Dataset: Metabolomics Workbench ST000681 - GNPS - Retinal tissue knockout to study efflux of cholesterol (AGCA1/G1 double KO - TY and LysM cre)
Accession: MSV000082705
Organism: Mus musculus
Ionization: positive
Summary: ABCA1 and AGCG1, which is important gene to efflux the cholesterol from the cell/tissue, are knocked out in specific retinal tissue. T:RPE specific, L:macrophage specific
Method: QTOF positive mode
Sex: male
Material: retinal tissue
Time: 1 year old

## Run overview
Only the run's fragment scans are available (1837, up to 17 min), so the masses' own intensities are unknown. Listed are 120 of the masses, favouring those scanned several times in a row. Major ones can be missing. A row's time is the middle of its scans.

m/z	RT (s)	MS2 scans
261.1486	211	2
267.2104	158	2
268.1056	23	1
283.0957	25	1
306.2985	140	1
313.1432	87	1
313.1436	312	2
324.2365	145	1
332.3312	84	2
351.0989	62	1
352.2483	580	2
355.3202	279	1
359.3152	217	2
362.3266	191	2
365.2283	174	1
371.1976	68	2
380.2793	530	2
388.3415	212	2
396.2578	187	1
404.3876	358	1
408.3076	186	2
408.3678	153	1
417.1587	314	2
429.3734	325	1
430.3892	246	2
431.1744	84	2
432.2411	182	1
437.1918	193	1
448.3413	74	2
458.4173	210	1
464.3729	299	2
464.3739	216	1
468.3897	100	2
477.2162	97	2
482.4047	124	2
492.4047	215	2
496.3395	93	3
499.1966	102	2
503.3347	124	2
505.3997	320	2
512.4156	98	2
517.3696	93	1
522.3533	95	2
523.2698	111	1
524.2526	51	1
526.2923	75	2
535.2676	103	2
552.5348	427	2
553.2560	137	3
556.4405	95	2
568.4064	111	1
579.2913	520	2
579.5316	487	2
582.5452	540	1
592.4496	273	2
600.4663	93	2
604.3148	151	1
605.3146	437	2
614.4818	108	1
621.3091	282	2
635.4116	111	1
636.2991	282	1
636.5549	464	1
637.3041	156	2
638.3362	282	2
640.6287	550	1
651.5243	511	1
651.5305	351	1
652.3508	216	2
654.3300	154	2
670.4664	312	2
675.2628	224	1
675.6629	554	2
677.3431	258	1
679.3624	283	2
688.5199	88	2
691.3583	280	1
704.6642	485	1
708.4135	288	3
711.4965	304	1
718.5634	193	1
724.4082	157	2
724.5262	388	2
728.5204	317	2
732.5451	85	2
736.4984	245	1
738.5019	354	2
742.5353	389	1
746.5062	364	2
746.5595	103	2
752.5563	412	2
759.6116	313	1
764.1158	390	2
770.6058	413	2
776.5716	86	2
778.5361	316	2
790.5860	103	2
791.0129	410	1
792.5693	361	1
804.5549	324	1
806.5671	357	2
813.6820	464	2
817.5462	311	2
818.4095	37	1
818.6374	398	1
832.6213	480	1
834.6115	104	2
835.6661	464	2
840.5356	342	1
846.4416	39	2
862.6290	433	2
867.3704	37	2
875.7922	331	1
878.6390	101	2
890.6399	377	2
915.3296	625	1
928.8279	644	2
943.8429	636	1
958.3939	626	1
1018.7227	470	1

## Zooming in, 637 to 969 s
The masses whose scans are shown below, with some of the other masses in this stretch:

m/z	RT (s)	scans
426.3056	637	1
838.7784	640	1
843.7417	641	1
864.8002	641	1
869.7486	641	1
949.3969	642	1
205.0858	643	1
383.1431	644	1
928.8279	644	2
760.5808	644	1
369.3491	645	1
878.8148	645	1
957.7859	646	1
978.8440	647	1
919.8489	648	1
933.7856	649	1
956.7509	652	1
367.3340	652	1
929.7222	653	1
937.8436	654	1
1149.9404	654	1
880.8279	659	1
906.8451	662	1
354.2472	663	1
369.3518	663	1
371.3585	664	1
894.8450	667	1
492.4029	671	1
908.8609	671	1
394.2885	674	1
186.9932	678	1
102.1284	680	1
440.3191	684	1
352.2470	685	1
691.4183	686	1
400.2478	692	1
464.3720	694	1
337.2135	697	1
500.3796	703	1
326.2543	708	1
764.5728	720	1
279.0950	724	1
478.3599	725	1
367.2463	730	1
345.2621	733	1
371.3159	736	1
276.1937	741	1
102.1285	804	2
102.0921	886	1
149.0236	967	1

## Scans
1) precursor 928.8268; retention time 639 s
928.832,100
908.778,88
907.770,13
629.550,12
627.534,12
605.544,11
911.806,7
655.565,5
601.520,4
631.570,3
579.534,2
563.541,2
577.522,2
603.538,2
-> The ion is C59H110NO6+.

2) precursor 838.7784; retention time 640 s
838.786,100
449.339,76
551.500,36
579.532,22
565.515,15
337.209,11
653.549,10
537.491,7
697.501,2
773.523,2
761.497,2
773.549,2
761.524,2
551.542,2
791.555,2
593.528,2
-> Best ion formula, uncertain: C52H104NO6+.

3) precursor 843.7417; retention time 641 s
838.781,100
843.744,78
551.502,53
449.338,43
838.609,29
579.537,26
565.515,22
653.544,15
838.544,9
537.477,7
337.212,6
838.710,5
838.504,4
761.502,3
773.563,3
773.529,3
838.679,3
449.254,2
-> Best ion formula, uncertain: C52H100NaO6+. This ion alone may not settle the call.
Peaks:
  843.744 C52H100NaO6+ (precursor)
  565.515 C34H70NaO4+

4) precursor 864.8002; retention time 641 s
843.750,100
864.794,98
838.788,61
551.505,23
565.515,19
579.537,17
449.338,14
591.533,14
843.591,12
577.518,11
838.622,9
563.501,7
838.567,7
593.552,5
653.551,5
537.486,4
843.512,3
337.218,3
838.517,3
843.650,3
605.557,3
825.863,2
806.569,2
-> Formula only (level 4): ion C54H106NO6+; adduct uncertain.
Peaks:
  864.794 C54H106NO6+ (precursor)
  838.788 C52H104NO6+
  593.552 C38H73O4+
  591.533 C38H71O4+
  579.537 C37H71O4+
  577.518 C37H69O4+
  563.501 C36H67O4+
  551.505 C35H67O4+
  537.486 C34H65O4+

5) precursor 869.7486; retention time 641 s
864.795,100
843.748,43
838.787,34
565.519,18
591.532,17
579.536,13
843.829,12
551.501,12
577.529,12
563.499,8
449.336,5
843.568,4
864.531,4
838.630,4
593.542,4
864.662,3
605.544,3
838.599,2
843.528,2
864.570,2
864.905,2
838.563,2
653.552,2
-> Best ion formula, uncertain: C54H102NaO6+. This ion alone may not settle the call.

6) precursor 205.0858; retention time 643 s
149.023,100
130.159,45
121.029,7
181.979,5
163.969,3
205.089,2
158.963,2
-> Likely formula C12H12O3 ([M+H]+, ion C12H13O3+).
Peaks:
  205.089 C12H13O3+ (precursor)
  149.023 C8H5O3+
  121.029 C7H5O2+

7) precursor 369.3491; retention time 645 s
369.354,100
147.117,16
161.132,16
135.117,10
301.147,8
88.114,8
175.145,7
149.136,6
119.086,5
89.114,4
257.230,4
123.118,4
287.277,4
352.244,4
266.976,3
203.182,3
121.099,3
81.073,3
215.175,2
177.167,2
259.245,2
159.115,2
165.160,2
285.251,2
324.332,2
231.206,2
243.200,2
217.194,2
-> Best ion formula, uncertain: C27H45+.

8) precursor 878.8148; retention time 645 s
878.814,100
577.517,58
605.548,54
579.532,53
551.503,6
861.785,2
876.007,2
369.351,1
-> Lipid: TG 52:1 (C55H104O6, [M+NH4]+). Only the total of carbons and double bonds is known.
Peaks:
  878.814 C55H108NO6+ (precursor)
  605.548 C39H73O4+
  579.532 C37H71O4+
  577.517 C37H69O4+
  551.503 C35H67O4+

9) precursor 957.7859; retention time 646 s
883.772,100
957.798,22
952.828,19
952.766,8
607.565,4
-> Best ion formula, uncertain: C61H106NaO6+. This ion alone may not settle the call.

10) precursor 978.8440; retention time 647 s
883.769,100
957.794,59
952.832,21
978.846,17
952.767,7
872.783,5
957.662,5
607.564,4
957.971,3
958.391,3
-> Best ion formula, uncertain: C63H112NO6+. Class: Glycerolipids.
Peaks:
  978.846 C63H112NO6+ (precursor)
  952.832 C61H110NO6+
  883.769 C56H101NO6+•
  872.783 C59H102NO3+

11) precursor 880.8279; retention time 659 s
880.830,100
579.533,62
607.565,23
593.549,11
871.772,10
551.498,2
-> Lipid: TG 52:0 (C55H106O6, [M+NH4]+). Only the total of carbons and double bonds is known.
Peaks:
  880.830 C55H110NO6+ (precursor)
  607.565 C39H75O4+
  593.549 C38H73O4+
  579.533 C37H71O4+

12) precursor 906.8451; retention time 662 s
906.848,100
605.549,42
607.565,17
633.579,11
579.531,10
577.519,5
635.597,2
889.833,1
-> triacylglycerol; TG 54:1; C57H108O6; [M+NH4]+.
Peaks:
  906.848 C57H112NO6+ (precursor)
  633.579 C41H77O4+
  607.565 C39H75O4+
  605.549 C39H73O4+
  577.519 C37H69O4+

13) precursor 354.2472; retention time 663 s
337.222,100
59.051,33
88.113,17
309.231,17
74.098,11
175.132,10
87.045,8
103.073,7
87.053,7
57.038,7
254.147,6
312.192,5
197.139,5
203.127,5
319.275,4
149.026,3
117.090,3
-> Best ion formula, uncertain: C16H36NO7+. This spectrum alone may not be enough to confirm it.
Peaks:
  337.222 C16H33O7+
  175.132 C9H19O3+
  87.045 C4H7O2+

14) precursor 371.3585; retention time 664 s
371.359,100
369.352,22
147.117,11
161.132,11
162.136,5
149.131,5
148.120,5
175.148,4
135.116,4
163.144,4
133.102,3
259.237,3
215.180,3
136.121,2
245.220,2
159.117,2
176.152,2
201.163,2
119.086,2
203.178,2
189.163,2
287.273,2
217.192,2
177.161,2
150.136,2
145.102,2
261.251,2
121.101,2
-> Fragments with one fitting formula: 163.144 C7H19N2O2+, 161.132 C12H17+, 159.117 C12H15+, 147.117 C11H15+, 145.102 C11H13+, 133.102 C10H13+, 121.101 C9H13+, 119.086 C9H11+.

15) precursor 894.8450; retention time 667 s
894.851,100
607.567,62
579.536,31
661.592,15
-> Likely formula C56H108O6 ([M+NH4]+, ion C56H112NO6+). Class: Glycerolipids.
Peaks:
  894.851 C56H112NO6+ (precursor)
  607.567 C39H75O4+
  579.536 C37H71O4+

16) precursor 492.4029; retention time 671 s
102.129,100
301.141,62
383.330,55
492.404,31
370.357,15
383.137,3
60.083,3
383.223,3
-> Best ion formula, uncertain: C30H54NO4+.
Peaks:
  492.404 C30H54NO4+ (precursor)
  383.330 C27H43O+

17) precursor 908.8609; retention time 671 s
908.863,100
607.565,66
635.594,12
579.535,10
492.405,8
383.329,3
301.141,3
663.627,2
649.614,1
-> triacylglycerol; TG 54:0; C57H110O6; [M+NH4]+.
Peaks:
  908.863 C57H114NO6+ (precursor)
  607.565 C39H75O4+
  579.535 C37H71O4+
  492.405 C30H54NO4+
  383.329 C27H43O+

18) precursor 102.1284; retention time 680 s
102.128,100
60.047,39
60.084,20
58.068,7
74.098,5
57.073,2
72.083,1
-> Best ion formula, uncertain: C6H16N+.

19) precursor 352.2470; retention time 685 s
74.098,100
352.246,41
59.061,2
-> Best ion formula, uncertain: C20H34NO4+. This spectrum alone may not be enough to confirm it.

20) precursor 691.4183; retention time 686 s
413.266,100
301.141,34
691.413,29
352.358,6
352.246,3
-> Best ion formula, uncertain: C40H60NaO8+. A better scan would help confirm this.
Peaks:
  691.413 C40H60NaO8+ (precursor)
  413.266 C24H38NaO4+
  301.141 C16H22NaO4+

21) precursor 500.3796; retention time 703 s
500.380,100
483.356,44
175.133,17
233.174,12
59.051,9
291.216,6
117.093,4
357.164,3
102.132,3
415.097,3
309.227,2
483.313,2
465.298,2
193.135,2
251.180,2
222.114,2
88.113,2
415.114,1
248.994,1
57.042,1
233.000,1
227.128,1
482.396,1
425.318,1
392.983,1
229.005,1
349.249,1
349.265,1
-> Tentatively PPG (8), CC(O)COC(C)COC(C)COC(C)COC(C)COC(C)COC(C)COC(C)CO or a related isomer (C24H50O9, [M+NH4]+). Class: Organooxygen compounds.
Candidates for C24H50O9 [M+NH4]+, with the chance of each:
  PPG (8), CC(O)COC(C)COC(C)COC(C)COC(C)COC(C)COC(C)COC(C)CO, p=0.09
  CC(O)COC(C)COC(C)COC(C)COCC(C)OCC(C)OCC(C)OCC(C)O, p=0.07
  OCCCOCCCOCCCOCCCOCCCOCCCOCCCOCCCO, p=0.06
  not listed, p=0.78
Peaks:
  500.380 C24H54NO9+ (precursor)
  483.356 C24H51O9+
  309.227 C15H33O6+
  233.174 C12H25O4+
  175.133 C9H19O3+

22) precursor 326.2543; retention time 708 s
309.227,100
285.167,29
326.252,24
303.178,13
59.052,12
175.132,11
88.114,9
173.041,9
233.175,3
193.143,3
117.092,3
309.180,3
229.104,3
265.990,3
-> Likely formula C15H32O6 ([M+NH4]+, ion C15H36NO6+).
Candidates for C15H32O6 [M+NH4]+, with the chance of each:
  OCCCOCCCOCCCOCCCOCCCO, p=0.27
  PPG (5), CC(O)COC(C)COC(C)COC(C)COC(C)CO, p=0.10
  CC(O)COCC(C)OC(C)COCC(C)OC(C)CO, p=0.07
  not listed, p=0.56
Peaks:
  326.252 C15H36NO6+ (precursor)
  309.227 C15H33O6+
  175.132 C9H19O3+

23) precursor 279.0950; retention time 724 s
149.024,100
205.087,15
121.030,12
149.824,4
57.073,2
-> Ranked ion formulas (unconfirmed): C13H15N2O5+, score 0.19.

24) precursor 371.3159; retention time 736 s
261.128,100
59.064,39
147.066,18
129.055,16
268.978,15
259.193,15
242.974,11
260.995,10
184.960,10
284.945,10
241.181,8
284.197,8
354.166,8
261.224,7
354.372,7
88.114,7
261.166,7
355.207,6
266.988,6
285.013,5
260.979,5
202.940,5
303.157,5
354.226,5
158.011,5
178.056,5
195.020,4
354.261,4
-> Best ion formula, uncertain: C22H43O4+. This spectrum alone may not be enough to confirm it.

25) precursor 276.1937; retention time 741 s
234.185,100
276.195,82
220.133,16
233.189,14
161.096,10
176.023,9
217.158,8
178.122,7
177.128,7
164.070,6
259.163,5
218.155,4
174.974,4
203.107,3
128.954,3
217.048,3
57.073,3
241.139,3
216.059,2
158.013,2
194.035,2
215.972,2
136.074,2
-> Likely formula C17H25NO2 ([M+H]+, ion C17H26NO2+).
Peaks:
  276.195 C17H26NO2+ (precursor)
  234.185 C15H24NO+
  233.189 C16H25O+
  220.133 C13H18NO2+
  218.155 C14H20NO+
  217.158 C15H21O+
  178.122 C11H16NO+
  177.128 C12H17O+
  164.070 C9H10NO2+
  161.096 C11H13O+

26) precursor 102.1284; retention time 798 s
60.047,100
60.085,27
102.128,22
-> Best ion formula, uncertain: C6H16N+. Much of the strong signal is not assigned to this ion.

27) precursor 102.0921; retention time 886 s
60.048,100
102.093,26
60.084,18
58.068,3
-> Best ion formula, uncertain: C5H12NO+. Much of the strong signal is not assigned to this ion.

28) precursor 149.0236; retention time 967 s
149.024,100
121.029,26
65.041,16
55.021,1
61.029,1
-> The ion is C8H5O3+.
Peaks:
  149.024 C8H5O3+ (precursor)
  121.029 C7H5O2+

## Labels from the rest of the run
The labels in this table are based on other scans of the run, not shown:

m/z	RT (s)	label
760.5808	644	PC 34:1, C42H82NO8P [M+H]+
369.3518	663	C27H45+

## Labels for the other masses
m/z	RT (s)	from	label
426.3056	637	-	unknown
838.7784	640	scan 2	tentatively C52H104NO6+
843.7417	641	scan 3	tentatively C52H100NaO6+
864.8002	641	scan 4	C54H106NO6+
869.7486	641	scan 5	tentatively C54H102NaO6+
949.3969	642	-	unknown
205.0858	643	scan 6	probably C12H12O3 [M+H]+
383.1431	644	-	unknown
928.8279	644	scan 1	probably C59H110NO6+
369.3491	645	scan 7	tentatively C27H45+
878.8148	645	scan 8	TG 52:1, C55H104O6 [M+NH4]+
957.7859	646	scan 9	tentatively C61H106NaO6+
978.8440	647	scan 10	tentatively C63H112NO6+
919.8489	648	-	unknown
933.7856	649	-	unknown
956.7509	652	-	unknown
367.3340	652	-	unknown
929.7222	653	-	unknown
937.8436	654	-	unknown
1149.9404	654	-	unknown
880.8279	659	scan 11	TG 52:0, C55H106O6 [M+NH4]+
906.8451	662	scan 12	TG 54:1, C57H108O6 [M+NH4]+
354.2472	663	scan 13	tentatively C16H36NO7+
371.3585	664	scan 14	unknown
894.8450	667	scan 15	probably C56H108O6 [M+NH4]+
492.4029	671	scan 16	tentatively C30H54NO4+
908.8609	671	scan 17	TG 54:0, C57H110O6 [M+NH4]+
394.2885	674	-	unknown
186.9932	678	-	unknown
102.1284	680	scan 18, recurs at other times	tentatively C6H16N+ (perhaps background, or a peak's tail)
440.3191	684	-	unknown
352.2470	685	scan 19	tentatively C20H34NO4+
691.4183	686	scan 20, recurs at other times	tentatively C40H60NaO8+ (perhaps background, or a peak's tail)
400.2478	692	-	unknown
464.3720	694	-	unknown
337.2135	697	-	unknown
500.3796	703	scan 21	tentatively PPG (8) or an isomer, C24H50O9 [M+NH4]+, usually a lab contaminant
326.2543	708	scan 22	probably C15H32O6 [M+NH4]+
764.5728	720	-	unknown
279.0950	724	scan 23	unknown
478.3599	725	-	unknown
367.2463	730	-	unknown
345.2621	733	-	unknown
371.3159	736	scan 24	tentatively C22H43O4+
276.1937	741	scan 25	probably C17H25NO2 [M+H]+
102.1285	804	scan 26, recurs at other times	tentatively C6H16N+ (the spectrum may be mixed) (perhaps background, or a peak's tail)
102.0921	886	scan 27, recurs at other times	tentatively C5H12NO+ (the spectrum may be mixed) (perhaps background, or a peak's tail)
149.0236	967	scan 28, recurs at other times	C8H5O3+ (perhaps background, or a peak's tail)